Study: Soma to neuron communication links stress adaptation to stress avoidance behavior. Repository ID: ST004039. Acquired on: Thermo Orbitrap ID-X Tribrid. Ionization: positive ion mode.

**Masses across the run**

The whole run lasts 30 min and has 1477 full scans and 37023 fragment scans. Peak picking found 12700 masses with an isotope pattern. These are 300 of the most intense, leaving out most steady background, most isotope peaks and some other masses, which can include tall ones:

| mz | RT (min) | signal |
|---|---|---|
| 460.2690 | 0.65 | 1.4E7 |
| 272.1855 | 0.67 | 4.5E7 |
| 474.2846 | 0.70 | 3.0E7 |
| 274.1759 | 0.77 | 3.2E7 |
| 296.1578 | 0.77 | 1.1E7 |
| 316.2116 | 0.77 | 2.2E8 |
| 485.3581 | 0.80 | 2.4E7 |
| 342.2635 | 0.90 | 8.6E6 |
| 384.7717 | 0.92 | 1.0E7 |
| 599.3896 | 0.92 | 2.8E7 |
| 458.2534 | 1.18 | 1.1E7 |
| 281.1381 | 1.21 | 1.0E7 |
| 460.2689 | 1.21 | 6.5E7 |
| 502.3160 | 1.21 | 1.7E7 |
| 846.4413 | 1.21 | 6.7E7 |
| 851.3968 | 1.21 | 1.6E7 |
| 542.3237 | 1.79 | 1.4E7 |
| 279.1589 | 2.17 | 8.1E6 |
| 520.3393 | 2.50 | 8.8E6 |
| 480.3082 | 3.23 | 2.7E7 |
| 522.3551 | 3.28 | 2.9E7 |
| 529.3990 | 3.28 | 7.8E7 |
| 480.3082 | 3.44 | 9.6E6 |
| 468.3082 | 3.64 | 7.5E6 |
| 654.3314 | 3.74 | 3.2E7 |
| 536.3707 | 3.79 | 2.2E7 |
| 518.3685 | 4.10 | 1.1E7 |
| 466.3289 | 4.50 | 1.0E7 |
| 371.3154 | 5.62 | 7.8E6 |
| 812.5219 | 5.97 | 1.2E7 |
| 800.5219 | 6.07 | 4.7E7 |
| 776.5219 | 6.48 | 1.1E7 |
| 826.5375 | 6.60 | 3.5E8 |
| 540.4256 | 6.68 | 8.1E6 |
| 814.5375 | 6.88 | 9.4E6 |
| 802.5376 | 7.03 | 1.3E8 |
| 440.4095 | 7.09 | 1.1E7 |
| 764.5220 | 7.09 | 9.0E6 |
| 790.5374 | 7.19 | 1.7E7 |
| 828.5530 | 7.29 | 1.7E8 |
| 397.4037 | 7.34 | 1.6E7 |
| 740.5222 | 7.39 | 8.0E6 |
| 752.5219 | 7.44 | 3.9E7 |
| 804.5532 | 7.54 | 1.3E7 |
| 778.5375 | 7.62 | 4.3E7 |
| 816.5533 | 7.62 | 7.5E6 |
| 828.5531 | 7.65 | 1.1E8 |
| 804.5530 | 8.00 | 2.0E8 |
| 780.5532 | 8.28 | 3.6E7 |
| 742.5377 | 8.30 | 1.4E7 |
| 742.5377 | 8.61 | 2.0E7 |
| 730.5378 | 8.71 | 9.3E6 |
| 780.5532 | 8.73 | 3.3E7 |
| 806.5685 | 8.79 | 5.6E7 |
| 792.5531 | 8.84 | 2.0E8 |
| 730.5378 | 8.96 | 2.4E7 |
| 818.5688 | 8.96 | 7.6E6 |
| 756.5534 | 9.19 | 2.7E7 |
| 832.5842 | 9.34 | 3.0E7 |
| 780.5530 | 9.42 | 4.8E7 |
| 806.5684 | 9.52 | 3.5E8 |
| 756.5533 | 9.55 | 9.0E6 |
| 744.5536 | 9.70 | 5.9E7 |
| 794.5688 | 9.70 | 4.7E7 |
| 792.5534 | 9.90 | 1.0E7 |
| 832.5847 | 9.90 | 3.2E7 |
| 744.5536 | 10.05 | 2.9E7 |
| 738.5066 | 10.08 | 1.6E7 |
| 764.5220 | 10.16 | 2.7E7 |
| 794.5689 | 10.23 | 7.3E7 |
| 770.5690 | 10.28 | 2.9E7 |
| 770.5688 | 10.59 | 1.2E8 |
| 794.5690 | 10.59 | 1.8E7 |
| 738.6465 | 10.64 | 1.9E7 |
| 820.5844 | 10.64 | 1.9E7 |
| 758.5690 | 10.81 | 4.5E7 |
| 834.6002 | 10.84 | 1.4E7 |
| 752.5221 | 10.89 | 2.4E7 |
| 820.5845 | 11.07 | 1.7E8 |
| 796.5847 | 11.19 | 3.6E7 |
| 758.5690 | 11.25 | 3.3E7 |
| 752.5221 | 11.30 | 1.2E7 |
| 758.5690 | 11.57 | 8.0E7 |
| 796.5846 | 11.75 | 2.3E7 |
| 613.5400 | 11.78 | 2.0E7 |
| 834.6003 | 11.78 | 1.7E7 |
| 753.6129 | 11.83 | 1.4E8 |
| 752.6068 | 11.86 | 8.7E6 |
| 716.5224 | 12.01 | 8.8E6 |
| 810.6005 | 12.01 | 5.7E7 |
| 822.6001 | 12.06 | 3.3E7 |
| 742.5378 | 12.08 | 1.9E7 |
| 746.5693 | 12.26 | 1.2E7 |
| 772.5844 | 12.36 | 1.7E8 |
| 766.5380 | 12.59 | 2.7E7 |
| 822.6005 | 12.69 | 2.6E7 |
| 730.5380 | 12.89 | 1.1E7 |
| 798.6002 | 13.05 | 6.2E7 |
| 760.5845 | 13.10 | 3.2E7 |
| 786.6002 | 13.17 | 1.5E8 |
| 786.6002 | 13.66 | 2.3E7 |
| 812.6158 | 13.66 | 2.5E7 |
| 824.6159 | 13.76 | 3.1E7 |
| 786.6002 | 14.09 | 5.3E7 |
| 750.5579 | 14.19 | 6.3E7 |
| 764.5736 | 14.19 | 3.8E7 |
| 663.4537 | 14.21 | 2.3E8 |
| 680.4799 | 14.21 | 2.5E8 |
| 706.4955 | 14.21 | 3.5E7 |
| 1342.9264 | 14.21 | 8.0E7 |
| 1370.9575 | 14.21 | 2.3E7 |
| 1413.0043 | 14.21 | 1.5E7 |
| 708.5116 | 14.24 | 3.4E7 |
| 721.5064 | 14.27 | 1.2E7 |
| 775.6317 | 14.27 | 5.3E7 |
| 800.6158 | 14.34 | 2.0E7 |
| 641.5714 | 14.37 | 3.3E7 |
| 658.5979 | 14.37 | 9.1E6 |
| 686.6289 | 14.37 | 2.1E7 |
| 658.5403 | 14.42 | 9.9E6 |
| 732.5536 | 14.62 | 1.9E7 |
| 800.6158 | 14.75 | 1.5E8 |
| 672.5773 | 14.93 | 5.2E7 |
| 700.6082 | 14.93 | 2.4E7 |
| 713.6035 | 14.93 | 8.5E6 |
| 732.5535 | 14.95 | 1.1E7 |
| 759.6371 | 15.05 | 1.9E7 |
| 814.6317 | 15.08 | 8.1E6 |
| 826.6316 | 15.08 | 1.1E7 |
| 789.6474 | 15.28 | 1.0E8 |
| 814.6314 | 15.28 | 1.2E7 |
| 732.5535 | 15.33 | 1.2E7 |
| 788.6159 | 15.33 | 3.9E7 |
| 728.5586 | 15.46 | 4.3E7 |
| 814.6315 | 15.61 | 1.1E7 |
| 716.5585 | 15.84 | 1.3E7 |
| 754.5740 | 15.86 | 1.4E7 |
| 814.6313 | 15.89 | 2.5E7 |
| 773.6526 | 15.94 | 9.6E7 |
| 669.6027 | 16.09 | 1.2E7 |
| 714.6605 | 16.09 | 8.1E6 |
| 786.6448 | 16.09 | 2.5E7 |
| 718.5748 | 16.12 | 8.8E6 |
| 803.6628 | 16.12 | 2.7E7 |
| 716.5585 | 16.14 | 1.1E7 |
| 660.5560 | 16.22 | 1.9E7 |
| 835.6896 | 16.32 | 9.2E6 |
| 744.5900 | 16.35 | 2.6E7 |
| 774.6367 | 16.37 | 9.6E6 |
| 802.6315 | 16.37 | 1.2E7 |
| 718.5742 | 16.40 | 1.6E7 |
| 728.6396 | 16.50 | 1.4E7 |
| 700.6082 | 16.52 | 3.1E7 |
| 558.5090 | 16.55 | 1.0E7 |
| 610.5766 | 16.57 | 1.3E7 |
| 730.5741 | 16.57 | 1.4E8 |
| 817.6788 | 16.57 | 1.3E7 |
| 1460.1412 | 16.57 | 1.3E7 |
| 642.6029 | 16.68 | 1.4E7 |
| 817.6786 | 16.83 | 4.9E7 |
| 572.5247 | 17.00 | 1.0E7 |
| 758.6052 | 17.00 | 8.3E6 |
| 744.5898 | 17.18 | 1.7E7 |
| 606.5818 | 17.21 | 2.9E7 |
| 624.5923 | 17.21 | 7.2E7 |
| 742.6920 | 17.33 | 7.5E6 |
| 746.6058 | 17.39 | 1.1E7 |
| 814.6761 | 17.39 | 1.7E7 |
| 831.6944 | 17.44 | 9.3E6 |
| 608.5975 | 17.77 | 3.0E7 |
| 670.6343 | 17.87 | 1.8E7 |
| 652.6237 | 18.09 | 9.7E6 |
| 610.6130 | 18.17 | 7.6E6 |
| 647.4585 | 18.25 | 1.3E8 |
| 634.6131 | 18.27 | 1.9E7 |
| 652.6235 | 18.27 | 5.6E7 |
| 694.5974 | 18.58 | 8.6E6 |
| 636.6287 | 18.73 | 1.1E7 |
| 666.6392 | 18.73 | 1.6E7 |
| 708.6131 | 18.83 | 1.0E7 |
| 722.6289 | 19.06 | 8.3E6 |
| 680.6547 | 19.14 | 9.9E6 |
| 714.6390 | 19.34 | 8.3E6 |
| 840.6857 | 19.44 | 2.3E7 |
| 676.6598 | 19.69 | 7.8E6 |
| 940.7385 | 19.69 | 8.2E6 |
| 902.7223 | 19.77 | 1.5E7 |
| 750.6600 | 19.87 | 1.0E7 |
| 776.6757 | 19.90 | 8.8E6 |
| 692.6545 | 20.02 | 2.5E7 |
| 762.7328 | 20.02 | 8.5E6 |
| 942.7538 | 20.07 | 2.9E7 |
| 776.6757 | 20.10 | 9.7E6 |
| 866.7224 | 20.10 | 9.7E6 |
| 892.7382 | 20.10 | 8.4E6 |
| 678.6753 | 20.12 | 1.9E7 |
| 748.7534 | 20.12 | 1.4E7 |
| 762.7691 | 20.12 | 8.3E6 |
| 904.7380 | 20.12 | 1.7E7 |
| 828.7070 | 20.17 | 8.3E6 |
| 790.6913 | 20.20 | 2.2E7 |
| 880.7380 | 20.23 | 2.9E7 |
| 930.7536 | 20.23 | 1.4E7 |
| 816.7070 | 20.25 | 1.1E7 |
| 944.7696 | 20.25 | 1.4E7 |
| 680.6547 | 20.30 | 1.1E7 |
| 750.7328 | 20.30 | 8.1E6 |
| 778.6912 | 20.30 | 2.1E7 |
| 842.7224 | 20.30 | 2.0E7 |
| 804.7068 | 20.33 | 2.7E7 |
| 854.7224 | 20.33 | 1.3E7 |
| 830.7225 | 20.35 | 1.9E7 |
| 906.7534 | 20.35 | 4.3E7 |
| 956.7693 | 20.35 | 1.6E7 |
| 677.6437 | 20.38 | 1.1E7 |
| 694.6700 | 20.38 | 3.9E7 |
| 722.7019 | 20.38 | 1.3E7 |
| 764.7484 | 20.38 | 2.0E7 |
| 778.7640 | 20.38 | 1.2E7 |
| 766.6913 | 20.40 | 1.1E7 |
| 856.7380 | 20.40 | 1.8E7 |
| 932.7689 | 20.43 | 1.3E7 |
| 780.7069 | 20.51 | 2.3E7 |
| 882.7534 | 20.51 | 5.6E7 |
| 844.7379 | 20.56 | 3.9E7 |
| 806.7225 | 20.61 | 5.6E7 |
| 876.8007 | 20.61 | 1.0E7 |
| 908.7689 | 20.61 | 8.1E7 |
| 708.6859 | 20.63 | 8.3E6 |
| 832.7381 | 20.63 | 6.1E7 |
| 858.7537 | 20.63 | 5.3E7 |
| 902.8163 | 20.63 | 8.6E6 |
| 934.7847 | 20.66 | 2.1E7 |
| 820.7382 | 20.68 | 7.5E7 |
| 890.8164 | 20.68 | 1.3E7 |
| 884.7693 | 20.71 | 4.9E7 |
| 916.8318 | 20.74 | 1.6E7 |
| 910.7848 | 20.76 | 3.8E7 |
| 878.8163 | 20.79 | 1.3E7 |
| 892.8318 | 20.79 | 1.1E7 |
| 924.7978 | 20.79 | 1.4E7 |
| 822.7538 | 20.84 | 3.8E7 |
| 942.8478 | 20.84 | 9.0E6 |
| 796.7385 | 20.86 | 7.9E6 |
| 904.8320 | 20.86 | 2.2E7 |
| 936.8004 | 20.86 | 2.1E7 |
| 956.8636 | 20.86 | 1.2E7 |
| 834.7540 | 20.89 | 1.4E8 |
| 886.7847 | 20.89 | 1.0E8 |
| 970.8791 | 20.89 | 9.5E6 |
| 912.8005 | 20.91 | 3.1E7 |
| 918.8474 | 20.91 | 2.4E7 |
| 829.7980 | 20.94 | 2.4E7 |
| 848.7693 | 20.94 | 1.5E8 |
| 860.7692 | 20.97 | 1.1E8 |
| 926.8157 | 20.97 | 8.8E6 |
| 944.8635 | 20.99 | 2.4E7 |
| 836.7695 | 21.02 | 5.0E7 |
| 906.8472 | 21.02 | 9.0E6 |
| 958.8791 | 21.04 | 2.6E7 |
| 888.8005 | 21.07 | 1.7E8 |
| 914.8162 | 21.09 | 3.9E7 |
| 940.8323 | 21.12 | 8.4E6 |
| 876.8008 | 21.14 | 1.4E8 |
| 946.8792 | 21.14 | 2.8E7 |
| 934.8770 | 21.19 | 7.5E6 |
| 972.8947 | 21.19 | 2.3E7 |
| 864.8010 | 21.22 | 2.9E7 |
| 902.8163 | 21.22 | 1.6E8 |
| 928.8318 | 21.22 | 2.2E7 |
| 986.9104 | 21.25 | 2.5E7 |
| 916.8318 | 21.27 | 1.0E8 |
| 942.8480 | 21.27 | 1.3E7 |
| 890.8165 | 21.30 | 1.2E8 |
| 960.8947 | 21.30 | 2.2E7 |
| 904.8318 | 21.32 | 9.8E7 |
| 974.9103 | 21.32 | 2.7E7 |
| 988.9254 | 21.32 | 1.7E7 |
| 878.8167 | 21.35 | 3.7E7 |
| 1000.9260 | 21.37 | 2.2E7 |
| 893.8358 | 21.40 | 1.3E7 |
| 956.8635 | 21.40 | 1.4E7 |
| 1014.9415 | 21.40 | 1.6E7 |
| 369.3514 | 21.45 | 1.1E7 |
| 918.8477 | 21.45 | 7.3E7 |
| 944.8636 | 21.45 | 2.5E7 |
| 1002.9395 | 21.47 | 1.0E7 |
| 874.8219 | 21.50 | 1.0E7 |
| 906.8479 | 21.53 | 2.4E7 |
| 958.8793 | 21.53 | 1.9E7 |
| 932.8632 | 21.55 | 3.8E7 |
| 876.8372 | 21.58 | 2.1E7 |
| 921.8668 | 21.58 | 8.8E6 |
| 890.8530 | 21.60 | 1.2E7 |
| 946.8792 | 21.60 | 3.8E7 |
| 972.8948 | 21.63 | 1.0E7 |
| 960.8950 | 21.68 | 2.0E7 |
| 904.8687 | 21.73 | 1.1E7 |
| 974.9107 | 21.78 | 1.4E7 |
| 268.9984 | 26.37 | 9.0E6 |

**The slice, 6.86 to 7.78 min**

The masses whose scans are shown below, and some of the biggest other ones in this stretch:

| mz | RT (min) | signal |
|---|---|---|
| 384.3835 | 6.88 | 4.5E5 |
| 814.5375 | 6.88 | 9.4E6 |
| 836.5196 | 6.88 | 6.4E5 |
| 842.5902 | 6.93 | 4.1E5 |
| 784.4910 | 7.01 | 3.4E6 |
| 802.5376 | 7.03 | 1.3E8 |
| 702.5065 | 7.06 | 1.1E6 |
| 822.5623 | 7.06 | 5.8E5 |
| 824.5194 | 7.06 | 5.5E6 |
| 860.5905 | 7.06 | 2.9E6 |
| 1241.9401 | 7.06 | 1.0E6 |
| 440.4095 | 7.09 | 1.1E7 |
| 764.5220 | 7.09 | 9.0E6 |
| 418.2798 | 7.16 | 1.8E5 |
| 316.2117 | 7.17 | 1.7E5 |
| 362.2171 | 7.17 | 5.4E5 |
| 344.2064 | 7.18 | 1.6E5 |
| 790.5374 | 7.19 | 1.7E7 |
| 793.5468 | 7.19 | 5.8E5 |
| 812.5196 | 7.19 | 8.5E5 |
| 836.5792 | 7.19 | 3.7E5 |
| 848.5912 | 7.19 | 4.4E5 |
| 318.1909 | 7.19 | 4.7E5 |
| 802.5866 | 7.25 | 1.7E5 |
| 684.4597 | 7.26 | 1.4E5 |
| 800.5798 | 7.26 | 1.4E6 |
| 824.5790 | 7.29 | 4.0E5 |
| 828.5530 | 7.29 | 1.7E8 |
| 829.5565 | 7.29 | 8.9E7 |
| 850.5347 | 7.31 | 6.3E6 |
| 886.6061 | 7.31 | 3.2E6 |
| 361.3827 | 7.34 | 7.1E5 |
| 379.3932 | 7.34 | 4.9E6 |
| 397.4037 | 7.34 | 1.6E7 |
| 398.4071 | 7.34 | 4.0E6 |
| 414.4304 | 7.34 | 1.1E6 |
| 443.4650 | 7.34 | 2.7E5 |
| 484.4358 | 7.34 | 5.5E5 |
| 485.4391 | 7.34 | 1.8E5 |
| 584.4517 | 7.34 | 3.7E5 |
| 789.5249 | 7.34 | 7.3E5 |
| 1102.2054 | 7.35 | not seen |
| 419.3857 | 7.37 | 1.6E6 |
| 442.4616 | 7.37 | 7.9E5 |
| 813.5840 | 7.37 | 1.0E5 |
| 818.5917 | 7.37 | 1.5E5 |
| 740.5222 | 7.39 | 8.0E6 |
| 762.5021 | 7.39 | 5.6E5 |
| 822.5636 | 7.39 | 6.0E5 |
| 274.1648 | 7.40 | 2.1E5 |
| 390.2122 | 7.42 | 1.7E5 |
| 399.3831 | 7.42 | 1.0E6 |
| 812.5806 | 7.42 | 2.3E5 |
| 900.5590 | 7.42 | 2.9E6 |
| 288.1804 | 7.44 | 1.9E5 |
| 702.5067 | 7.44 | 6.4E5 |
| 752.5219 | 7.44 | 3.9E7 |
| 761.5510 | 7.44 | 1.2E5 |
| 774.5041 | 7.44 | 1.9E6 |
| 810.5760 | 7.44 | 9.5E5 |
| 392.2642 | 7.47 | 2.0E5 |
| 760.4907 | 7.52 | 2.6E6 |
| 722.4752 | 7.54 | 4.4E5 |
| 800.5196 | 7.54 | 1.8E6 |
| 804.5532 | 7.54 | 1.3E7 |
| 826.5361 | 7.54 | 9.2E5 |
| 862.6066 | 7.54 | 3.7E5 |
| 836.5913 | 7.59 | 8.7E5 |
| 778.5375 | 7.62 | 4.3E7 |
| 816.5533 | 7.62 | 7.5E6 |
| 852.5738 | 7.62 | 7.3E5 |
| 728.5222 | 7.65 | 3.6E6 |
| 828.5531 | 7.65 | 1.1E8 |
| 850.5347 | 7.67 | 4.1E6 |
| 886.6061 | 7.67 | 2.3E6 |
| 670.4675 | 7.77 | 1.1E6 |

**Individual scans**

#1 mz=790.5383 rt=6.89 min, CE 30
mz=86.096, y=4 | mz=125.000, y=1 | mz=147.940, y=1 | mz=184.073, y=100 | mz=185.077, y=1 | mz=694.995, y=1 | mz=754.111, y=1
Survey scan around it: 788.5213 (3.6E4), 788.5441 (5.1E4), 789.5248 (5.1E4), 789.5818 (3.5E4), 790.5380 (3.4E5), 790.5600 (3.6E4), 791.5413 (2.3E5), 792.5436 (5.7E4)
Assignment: Composition C45H77NO8P+; not identified further.
Peaks: 184.073 = C5H15NO4P+

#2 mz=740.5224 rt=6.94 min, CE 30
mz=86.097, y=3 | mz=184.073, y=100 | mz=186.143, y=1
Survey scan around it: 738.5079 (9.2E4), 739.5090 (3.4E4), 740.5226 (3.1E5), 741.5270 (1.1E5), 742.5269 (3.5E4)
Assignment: Composition C41H75NO8P+; not identified further.
Peaks: 184.073 = C5H15NO4P+

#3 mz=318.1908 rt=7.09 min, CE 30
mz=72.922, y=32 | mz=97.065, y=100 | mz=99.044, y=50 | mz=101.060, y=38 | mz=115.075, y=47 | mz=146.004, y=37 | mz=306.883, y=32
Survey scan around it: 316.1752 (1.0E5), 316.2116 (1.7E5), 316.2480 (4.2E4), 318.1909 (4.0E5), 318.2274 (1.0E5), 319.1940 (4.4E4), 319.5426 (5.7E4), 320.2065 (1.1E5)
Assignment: Tentative composition C15H28NO6+. A better scan would help confirm this.
Peaks: 97.065 = C6H9O+ | 99.044 = C5H7O2+ | 101.060 = C5H9O2+ | 115.075 = C6H11O2+

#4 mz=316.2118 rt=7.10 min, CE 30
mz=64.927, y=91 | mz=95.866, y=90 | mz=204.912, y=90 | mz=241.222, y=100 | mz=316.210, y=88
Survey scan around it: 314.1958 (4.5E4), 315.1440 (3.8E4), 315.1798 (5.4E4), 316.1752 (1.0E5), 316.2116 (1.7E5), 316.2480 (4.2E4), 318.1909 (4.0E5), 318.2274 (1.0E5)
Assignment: Tentative composition C16H30NO5+. A better scan would help confirm this. Some main peaks are unassigned, so the spectrum may be mixed.

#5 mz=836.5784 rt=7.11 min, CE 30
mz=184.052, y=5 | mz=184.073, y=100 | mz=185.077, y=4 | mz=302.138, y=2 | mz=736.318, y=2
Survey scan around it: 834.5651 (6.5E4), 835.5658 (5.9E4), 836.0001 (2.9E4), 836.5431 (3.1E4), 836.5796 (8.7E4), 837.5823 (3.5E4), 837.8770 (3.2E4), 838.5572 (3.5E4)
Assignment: Tentative composition C47H83NO9P+.
Peaks: 184.073 = C5H15NO4P+

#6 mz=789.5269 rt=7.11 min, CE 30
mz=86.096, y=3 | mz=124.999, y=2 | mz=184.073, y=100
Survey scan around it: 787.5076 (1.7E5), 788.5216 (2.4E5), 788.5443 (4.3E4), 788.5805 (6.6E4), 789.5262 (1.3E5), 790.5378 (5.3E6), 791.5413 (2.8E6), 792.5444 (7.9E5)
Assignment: Tentative composition C45H75NO8P+. What was isolated is the M+1 isotope of that ion.

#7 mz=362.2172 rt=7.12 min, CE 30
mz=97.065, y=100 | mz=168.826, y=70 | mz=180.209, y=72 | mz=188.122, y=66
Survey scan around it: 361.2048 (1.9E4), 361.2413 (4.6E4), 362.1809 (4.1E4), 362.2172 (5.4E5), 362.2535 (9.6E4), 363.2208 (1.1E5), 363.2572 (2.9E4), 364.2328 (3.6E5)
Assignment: Composition C17H32NO7+; not identified further. A better scan would help confirm this. Some main peaks are unassigned, so the spectrum may be mixed.

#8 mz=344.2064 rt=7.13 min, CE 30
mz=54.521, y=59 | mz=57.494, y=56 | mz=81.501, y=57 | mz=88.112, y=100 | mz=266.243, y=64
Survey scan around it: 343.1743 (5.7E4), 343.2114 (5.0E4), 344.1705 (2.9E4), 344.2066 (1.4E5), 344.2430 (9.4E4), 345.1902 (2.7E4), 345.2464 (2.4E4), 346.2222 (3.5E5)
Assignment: Tentative composition C17H30NO6+. Another ion of the same compound would help confirm this. Some main peaks are unassigned, so the spectrum may be mixed.

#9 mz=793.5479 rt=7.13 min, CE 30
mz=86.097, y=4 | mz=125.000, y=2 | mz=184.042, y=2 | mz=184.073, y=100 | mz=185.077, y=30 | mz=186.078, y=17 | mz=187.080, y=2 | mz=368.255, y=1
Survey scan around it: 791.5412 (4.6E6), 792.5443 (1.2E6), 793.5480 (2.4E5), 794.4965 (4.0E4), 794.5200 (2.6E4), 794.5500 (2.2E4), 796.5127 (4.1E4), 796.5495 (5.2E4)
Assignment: A weak lead: PC 36:7, C44H74NO8P, [M+NH4]+. A better scan would help confirm this.
Peaks: 86.097 = C5H12N+ | 184.073 = C5H15NO4P+

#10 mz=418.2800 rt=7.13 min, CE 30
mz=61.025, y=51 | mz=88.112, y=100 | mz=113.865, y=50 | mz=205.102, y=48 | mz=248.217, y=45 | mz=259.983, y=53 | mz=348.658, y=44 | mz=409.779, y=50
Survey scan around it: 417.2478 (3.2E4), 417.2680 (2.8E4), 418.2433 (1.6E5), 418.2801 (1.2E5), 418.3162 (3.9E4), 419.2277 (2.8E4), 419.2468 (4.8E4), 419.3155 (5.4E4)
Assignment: Tentative composition C21H40NO7+. A better scan would help confirm this. Some main peaks are unassigned, so the spectrum may be mixed. The spectrum may be mixed.

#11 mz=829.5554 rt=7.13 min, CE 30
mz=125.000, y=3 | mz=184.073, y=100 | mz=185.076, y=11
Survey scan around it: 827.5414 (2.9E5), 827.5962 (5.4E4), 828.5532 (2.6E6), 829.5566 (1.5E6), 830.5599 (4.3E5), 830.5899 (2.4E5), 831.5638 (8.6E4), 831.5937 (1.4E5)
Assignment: Probably PC 40:9, C48H78NO8P, as [M+H]+. What was isolated is the M+1 isotope of that ion.

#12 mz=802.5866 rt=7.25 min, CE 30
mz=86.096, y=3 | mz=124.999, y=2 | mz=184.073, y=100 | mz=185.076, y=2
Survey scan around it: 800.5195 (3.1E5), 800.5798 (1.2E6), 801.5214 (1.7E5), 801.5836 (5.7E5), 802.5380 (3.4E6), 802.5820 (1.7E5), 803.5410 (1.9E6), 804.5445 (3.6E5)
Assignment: Probably PC 36:3;O, C44H82NO9P, as [M+H]+. What was isolated is the M+2 isotope of that ion. The spectrum may be mixed.

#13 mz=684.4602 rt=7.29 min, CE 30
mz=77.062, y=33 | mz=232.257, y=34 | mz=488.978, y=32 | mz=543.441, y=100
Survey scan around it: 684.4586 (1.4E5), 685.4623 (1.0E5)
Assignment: Tentative composition C37H67NO8P+.
Peaks: 543.441 = C35H59O4+

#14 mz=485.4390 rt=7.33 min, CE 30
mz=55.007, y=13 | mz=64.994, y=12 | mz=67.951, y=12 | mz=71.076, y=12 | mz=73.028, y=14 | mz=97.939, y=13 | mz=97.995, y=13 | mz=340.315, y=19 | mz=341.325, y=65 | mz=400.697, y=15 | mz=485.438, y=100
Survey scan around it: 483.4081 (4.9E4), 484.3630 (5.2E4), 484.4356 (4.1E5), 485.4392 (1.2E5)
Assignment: Tentative composition C29H58NO4+. What was isolated is the M+1 isotope of that ion.

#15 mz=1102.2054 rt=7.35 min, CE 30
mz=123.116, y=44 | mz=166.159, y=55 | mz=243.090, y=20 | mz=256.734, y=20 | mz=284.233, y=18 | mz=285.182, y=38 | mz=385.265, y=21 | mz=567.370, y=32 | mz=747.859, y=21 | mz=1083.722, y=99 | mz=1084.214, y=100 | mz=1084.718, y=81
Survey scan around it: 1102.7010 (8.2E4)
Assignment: By mass alone: 166.159 C11H20N+, 123.116 C9H15+. No formula scored well. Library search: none.

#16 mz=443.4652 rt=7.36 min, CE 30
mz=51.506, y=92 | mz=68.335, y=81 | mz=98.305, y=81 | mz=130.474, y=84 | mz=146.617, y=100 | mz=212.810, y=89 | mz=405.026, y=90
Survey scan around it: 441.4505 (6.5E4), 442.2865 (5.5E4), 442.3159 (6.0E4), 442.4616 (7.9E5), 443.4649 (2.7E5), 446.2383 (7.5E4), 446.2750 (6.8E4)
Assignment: Tentative composition C28H60NO2+. What was isolated is the M+1 isotope of that ion.

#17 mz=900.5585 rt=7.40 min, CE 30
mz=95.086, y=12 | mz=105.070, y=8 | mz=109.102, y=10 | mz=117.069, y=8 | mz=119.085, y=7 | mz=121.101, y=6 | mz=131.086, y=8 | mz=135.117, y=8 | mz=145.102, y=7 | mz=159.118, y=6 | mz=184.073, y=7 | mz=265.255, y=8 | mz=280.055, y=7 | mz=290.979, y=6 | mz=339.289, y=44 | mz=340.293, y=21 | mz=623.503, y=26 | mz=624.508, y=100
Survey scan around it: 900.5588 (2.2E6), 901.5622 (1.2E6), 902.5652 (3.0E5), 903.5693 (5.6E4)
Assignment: A weak lead: PI 38:6, C47H79O13P, [M+NH4]+. A better scan would help confirm this.
Peaks: 95.086 = C7H11+ | 105.070 = C8H9+ | 109.102 = C8H13+ | 117.069 = C9H9+ | 119.085 = C9H11+ | 121.101 = C9H13+ | 135.117 = C10H15+ | 184.073 = C5H15NO4P+ | 339.289 = C21H39O3+ | 623.503 = C41H67O4+

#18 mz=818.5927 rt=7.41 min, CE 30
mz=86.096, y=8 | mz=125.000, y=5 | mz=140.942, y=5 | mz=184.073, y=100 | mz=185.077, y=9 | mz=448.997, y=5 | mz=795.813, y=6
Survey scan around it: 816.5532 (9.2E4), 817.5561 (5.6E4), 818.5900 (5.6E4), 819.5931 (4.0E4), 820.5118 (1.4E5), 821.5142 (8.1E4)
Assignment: Probably PC 36:2;O2, C44H84NO10P, as [M+H]+.
Peaks: 86.096 = C5H12N+ | 125.000 = C2H6O4P+ | 184.073 = C5H15NO4P+

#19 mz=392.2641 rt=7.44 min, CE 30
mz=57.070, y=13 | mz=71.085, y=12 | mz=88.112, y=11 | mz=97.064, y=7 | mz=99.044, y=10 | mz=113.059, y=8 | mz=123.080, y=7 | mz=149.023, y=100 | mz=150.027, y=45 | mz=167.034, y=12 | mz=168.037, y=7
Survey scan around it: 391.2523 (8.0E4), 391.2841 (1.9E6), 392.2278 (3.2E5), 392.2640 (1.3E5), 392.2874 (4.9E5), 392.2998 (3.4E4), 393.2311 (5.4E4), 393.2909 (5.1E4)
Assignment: Tentative composition C19H38NO7+. Another ion of the same compound would help confirm this. The spectrum may be mixed.
Peaks: 57.070 = C4H9+ | 71.085 = C5H11+ | 88.112 = C5H14N+ | 97.064 = C6H9O+ | 99.044 = C5H7O2+ | 113.059 = C6H9O2+ | 123.080 = C8H11O+ | 149.023 = C8H5O3+ | 167.034 = C8H7O4+

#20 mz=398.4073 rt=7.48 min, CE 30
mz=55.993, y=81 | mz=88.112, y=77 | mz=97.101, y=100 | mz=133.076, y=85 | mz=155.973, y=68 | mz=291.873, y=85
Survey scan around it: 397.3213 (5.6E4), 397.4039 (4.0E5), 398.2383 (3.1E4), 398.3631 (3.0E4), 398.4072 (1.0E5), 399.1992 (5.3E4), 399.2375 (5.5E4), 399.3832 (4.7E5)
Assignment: Tentative composition C26H53O2+. What was isolated is the M+1 isotope of that ion. The spectrum may be mixed.

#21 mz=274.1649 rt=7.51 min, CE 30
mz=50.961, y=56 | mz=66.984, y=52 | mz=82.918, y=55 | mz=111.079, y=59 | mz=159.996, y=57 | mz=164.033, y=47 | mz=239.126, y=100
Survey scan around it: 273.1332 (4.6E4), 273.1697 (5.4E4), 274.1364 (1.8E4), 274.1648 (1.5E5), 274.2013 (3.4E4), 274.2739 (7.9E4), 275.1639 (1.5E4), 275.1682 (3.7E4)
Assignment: Tentative composition C13H24NO5+. A better scan would help confirm this.

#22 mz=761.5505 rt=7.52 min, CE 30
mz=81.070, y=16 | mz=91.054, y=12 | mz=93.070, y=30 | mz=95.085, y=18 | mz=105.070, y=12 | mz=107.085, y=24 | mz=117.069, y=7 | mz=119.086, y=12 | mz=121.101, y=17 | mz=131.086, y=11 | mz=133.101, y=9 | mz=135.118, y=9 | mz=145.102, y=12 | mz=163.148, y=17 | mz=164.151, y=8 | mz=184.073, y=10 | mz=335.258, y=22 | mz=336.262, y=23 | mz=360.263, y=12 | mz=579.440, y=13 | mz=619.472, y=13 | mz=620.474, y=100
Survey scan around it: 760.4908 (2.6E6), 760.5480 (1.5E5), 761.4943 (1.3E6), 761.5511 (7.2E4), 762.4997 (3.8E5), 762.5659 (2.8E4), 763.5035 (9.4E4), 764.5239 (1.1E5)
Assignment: By mass alone: 163.148 C12H19+, 133.101 C10H13+, 121.101 C9H13+, 119.086 C9H11+, 107.085 C8H11+, 105.070 C8H9+, 95.085 C7H11+, 93.070 C7H9+, 91.054 C7H7+, 81.070 C6H9+. No formula scored well. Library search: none. The spectrum may be mixed.

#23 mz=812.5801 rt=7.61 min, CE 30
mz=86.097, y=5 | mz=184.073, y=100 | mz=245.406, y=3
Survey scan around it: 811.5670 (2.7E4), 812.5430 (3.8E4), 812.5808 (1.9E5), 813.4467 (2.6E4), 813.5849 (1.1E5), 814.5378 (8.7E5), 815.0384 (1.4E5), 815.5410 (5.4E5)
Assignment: Tentative composition C45H83NO9P+.
Peaks: 86.097 = C5H12N+ | 184.073 = C5H15NO4P+

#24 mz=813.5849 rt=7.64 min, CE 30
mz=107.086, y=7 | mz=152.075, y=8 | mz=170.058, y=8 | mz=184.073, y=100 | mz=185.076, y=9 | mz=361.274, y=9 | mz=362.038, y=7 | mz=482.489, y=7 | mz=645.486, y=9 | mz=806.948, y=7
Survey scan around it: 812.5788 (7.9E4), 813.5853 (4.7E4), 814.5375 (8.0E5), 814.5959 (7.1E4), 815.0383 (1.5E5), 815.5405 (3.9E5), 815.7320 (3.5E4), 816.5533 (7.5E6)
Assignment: Tentative composition C45H83NO9P+.

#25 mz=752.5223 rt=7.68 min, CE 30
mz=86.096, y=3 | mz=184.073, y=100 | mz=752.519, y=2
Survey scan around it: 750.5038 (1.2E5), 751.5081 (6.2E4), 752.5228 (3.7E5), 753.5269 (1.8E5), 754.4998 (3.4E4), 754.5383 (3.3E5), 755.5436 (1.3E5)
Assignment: Likely formula C42H74NO8P ([M+H]+, ion C42H75NO8P+).
Peaks: 184.073 = C5H15NO4P+ | 752.519 = C42H75NO8P+ (precursor)

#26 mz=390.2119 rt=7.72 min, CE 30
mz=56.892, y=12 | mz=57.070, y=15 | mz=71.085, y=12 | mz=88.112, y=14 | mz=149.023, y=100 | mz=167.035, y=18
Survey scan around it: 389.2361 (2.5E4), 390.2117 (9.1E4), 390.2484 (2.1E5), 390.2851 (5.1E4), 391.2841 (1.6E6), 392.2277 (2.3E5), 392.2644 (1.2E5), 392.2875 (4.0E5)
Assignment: By mass alone: 88.112 C5H14N+, 71.085 C5H11+, 57.070 C4H9+. No formula scored well. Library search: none. The spectrum may be mixed.

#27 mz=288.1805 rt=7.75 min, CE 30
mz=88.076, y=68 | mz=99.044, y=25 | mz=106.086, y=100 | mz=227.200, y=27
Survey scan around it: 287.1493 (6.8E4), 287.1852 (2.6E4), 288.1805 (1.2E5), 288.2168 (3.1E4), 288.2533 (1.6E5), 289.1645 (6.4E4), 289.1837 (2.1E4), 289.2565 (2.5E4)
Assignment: Composition C14H26NO5+; not identified further. A better scan would help confirm this. The spectrum may be mixed.
Peaks: 88.076 = C4H10NO+ | 99.044 = C5H7O2+ | 106.086 = C4H12NO2+

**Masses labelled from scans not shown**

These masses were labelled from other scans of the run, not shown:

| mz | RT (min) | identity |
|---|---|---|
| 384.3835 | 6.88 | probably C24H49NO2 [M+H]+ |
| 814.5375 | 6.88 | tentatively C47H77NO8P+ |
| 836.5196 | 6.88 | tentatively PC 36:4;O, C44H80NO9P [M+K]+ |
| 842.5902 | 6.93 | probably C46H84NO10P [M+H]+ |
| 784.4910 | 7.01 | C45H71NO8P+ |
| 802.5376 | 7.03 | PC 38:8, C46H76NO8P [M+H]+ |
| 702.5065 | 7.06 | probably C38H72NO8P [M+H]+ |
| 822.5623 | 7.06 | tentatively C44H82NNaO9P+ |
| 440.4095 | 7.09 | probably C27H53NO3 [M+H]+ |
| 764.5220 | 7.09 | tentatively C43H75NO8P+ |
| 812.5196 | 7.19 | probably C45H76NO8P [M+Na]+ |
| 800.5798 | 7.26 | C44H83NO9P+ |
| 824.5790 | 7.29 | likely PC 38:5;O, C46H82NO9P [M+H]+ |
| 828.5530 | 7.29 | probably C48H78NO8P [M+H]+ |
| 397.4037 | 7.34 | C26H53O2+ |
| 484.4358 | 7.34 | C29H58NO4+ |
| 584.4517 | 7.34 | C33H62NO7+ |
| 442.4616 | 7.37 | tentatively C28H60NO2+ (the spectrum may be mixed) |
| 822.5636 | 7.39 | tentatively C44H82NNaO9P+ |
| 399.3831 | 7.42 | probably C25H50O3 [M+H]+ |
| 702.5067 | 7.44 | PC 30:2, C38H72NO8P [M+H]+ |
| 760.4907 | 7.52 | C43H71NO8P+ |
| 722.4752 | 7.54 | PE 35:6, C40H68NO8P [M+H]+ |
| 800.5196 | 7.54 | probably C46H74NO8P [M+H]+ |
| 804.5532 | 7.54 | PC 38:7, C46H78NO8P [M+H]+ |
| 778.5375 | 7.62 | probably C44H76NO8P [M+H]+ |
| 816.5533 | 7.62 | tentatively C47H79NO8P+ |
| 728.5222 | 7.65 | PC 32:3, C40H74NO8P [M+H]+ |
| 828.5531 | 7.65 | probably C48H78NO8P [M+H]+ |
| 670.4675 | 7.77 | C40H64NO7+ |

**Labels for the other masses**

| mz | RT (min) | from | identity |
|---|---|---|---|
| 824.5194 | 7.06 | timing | probably [M+Na]+ of the molecule that gives 802.5376 (PC 38:8) |
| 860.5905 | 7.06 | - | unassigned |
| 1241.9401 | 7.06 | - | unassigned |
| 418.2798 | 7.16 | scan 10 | tentatively C21H40NO7+ (the spectrum may be mixed) |
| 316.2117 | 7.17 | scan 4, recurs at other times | tentatively C16H30NO5+ (the spectrum may be mixed) (perhaps background, or a peak's tail) |
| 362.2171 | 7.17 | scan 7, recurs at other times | probably C17H32NO7+ (the spectrum may be mixed) (perhaps background, or a peak's tail) |
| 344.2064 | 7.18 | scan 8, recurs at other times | tentatively C17H30NO6+ (the spectrum may be mixed) (perhaps background, or a peak's tail) |
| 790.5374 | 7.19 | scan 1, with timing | probably [M+H]+ of the molecule that gives 812.5196 (C45H76NO8P) |
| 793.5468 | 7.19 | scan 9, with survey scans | probably an isotope peak of 790.5374, and not the ion that its scan alone suggests |
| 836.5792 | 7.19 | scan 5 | tentatively C47H83NO9P+ |
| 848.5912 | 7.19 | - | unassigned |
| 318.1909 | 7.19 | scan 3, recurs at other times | tentatively C15H28NO6+ (perhaps background, or a peak's tail) |
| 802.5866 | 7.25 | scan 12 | perhaps an isotope peak of C44H83NO9P+ |
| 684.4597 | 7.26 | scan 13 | tentatively C37H67NO8P+ |
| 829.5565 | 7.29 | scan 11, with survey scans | probably an isotope peak of 828.5530 |
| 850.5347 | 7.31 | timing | probably [M+Na]+ of the molecule that gives 828.5530 (C48H78NO8P) |
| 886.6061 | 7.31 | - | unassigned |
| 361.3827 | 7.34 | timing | probably [M+H-2H2O]+ of the molecule that gives 397.4037 (C26H52O2) |
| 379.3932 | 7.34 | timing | probably [M+H-H2O]+ of the molecule that gives 397.4037 (C26H52O2) |
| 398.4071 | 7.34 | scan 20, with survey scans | probably an isotope peak of 397.4037 |
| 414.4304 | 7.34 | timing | probably [M+NH4]+ of the molecule that gives 397.4037 (C26H52O2) |
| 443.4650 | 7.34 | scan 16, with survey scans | probably an isotope peak of 442.4616 |
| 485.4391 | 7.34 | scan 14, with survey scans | probably an isotope peak of 484.4358 |
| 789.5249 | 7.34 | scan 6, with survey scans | probably an isotope peak of 788.5222 |
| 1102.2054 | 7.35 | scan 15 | unassigned |
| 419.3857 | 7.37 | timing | probably [M+Na]+ of the molecule that gives 397.4037 (C26H52O2) |
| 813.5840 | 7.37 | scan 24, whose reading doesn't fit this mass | unassigned |
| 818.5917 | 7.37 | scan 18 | likely PC 36:2;O2, C44H84NO10P [M+H]+ |
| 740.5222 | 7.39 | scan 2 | C41H75NO8P+ |
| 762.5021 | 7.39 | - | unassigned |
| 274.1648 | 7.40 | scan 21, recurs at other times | tentatively C13H24NO5+ (perhaps background, or a peak's tail) |
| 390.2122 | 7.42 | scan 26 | unassigned |
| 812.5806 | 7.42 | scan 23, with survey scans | probably an isotope peak of 810.5760, and not the ion that its scan alone suggests |
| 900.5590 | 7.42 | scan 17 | tentatively PI 38:6, C47H79O13P [M+NH4]+ |
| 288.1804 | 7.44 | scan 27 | probably C14H26NO5+ (the spectrum may be mixed) |
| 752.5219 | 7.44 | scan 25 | probably C42H74NO8P [M+H]+ |
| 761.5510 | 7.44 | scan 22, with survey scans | probably an isotope peak of 760.5481 |
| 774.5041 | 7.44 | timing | probably [M+Na]+ of the molecule that gives 752.5219 (C42H74NO8P) |
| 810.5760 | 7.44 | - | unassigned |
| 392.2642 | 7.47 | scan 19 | tentatively C19H38NO7+ (the spectrum may be mixed) |
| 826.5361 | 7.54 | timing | probably [M+Na]+ of the molecule that gives 804.5532 (PC 38:7) |
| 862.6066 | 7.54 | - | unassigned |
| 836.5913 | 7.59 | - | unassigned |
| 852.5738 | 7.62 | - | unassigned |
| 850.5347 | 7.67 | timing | probably [M+Na]+ of the molecule that gives 828.5531 (C48H78NO8P) |
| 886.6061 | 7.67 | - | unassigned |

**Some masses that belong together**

- At 7.03 min, 2 masses probably come from one molecule, PC 38:8 (C46H76NO8P): 802.5376 [M+H]+ and 824.5194 [M+Na]+.
- At 7.19 min, 2 masses probably come from one molecule, C45H76NO8P: 812.5196 [M+Na]+ and 790.5374 [M+H]+.
- At 7.29 min, 2 masses probably come from one molecule, C48H78NO8P: 828.5530 [M+H]+ and 850.5347 [M+Na]+.
- At 7.34 min, 5 masses probably come from one molecule, C26H52O2: 397.4037 [M+H]+, 419.3857 [M+Na]+, 414.4304 [M+NH4]+, 379.3932 [M+H-H2O]+ and 361.3827 [M+H-2H2O]+.
- At 7.44 min, 2 masses probably come from one molecule, C42H74NO8P: 752.5219 [M+H]+ and 774.5041 [M+Na]+.
- At 7.54 min, 2 masses probably come from one molecule, PC 38:7 (C46H78NO8P): 804.5532 [M+H]+ and 826.5361 [M+Na]+.
- At 7.65 min, 2 masses probably come from one molecule, C48H78NO8P: 828.5531 [M+H]+ and 850.5347 [M+Na]+.